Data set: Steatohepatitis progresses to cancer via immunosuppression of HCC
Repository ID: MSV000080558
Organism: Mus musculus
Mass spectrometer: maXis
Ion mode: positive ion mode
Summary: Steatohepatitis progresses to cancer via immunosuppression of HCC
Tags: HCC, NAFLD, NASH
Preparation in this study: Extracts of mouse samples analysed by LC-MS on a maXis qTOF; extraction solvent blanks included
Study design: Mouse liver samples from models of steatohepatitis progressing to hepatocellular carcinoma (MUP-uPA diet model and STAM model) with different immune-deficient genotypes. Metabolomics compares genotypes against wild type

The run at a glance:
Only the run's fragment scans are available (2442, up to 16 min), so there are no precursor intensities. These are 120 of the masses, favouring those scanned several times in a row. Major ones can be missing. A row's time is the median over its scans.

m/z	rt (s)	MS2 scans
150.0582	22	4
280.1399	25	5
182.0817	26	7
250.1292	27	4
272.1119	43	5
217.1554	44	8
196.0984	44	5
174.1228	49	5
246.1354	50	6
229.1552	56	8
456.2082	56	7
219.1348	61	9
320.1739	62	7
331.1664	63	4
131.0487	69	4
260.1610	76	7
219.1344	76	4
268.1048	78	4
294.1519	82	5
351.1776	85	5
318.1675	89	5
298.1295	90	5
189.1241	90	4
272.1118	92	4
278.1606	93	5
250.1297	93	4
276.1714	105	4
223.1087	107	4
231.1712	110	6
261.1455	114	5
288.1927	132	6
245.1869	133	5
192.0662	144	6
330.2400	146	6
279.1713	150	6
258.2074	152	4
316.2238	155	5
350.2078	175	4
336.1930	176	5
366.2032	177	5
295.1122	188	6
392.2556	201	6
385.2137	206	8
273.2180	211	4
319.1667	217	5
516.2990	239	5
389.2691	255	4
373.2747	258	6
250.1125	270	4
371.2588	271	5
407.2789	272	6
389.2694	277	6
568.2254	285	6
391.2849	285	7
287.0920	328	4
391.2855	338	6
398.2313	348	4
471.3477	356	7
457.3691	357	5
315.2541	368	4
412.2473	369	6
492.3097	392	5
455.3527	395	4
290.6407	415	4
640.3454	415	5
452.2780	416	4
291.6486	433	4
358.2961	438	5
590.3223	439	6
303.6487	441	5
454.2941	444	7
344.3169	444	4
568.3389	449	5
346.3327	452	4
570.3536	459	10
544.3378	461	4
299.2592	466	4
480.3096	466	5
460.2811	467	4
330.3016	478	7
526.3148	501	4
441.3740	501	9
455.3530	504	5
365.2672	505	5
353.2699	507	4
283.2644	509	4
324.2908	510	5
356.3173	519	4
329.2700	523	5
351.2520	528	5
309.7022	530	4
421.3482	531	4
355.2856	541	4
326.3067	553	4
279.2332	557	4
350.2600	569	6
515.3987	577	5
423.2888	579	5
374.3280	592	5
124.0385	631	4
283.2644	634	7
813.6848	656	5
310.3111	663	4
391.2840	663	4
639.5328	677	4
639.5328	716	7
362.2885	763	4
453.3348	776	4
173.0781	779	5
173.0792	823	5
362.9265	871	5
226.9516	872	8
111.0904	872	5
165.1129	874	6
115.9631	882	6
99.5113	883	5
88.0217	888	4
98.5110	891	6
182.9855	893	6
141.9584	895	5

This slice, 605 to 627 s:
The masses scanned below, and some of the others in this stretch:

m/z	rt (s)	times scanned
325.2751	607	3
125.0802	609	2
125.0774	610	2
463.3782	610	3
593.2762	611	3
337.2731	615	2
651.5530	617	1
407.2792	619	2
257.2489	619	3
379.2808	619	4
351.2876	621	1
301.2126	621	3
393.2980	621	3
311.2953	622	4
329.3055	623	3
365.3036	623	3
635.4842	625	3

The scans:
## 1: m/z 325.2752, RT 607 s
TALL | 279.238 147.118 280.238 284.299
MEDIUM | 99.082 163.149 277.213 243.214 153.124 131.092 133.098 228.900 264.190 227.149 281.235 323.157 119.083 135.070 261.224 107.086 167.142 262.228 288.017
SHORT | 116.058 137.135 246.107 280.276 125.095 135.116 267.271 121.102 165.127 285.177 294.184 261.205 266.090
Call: Ion formula probably C20H37O3+. Much of the strong signal is not assigned to this ion.

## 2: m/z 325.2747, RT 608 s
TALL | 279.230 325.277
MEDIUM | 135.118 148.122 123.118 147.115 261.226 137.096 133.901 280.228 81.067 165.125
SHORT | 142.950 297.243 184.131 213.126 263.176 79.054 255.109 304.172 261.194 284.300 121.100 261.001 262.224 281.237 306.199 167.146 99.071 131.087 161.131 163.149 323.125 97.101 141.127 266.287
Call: Small ions: 137.096 C9H13O+, 121.100 C9H13+, 97.101 C7H13+, 79.054 C6H7+.

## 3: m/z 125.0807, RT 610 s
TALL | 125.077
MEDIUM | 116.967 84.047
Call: Reads as inorganic or metal-containing ion. This scan alone may not settle the call. Confidence 0.58.

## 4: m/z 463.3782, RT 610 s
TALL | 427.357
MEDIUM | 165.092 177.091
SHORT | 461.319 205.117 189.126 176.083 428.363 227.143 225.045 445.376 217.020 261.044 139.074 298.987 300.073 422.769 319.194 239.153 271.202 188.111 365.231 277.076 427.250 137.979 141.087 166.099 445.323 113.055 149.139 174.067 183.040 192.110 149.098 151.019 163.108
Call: Ion formula probably C29H51O4+. Confidence 0.83.
Fragment ions:
  139.074 C8H11O2+
  177.091 C11H13O2+
  227.143 C16H19O+
  427.357 C29H47O2+ (2 H2O lost)
Possible structures for C29H50O4 [M+H]+ (probability):
  Alpha-Tocospiro A, CC(=O)C1(O)C(C)=C(C)C(=O)C12CCC(C)(CCCC(C)CCCC(C)CCCC(C)C)O2, p=7%
  CC(C)C(C)C(C)CC(C)(O)C1=CCC2C3CC(O)C4(O)CC(O)CCC4(C)C3CCC12C, p=5%
  not listed, p=88%

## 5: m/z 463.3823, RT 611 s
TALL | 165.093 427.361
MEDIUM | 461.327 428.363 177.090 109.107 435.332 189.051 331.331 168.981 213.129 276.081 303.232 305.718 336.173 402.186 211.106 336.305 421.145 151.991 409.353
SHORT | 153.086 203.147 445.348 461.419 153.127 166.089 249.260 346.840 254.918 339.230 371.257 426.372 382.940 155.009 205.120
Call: Neutral losses: 2 H2O to 427.361. Small ions: 153.127 C10H17O+.

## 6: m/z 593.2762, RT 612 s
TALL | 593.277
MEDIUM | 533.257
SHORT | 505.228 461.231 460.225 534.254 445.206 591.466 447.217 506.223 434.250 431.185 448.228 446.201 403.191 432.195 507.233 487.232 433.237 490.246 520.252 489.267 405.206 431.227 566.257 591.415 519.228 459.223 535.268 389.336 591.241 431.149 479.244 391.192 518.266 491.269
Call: Ion formula probably C35H37N4O5+.

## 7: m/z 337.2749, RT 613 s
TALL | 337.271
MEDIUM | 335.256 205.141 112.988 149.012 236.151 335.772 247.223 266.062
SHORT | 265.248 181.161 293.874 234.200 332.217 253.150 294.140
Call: Ion formula probably C21H37O3+.

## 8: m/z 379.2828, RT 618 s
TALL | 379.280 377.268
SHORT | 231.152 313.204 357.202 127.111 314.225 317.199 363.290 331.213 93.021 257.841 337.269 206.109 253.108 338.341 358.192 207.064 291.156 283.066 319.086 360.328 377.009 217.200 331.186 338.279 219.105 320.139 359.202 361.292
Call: Ion formula C21H40NaO4+; adduct and structure open. This scan alone may not settle the call.

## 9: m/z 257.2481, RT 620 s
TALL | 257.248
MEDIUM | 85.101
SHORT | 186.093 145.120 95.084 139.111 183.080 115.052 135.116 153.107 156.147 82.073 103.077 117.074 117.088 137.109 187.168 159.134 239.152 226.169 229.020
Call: C16H33O2+; most likely C16H32O2 as [M+H]+. No structure assigned.

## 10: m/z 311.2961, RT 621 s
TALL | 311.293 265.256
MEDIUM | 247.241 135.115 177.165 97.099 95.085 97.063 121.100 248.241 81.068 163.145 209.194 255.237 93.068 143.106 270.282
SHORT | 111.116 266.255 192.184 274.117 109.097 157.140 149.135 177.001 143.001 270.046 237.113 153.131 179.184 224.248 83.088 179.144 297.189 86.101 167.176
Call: Ion formula probably C20H39O2+.

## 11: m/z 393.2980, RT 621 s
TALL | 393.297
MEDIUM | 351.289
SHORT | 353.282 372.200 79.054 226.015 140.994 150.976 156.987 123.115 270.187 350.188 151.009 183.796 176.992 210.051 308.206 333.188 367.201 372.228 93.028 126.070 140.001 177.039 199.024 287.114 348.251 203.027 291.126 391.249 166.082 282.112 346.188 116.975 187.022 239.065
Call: Ion formula C22H42NaO4+; adduct and structure open. Another ion of the same compound would help confirm this.

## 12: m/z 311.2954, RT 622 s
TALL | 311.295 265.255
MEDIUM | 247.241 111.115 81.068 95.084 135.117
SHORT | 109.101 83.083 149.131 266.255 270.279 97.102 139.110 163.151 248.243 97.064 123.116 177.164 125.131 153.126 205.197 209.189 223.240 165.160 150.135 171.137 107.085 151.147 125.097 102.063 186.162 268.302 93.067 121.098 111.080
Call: Ion formula C20H39O2+; adduct and structure open.

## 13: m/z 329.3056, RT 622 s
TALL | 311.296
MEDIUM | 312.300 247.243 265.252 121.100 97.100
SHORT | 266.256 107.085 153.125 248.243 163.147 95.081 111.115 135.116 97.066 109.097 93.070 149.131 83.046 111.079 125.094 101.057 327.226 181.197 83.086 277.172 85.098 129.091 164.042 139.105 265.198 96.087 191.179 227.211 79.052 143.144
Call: Ion formula C20H41O3+; adduct and structure open. This scan alone may not settle the call.

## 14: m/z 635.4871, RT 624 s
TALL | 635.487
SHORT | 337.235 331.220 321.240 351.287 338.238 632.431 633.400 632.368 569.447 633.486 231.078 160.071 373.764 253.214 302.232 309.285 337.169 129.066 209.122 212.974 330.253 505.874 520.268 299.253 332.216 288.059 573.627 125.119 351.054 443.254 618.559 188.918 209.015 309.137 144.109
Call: Ion formula C36H68NaO7+; adduct and structure open. This scan alone may not settle the call.

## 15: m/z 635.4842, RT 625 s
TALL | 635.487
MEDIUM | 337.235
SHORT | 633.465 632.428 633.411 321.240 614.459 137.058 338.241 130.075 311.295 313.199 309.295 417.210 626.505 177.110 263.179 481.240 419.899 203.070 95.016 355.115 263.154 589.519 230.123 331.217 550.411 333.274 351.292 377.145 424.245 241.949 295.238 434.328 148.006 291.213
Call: Ion formula C36H68NaO7+; adduct and structure open. This scan alone may not settle the call.

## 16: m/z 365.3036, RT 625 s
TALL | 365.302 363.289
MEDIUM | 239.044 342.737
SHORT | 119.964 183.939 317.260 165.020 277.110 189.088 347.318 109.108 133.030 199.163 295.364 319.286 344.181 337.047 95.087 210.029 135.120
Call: Ion formula C21H42NaO3+; adduct and structure open. Another ion of the same compound would help confirm this.

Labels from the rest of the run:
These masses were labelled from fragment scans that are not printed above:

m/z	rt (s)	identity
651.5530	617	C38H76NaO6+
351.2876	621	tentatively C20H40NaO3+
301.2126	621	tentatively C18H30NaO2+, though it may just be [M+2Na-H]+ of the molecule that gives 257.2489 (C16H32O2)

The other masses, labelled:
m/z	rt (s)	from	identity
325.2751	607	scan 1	tentatively C20H37O3+ (the spectrum may be mixed)
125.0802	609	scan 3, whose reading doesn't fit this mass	unassigned
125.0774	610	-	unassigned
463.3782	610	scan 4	tentatively C29H51O4+
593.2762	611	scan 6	tentatively C35H37N4O5+
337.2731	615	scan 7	tentatively C21H37O3+
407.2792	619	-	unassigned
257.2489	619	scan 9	probably C16H32O2 [M+H]+
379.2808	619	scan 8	probably C21H40NaO4+
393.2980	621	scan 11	probably C22H42NaO4+
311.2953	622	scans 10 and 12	tentatively C20H39O2+
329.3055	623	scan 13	probably C20H41O3+
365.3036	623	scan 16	probably C21H42NaO3+
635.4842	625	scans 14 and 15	probably C36H68NaO7+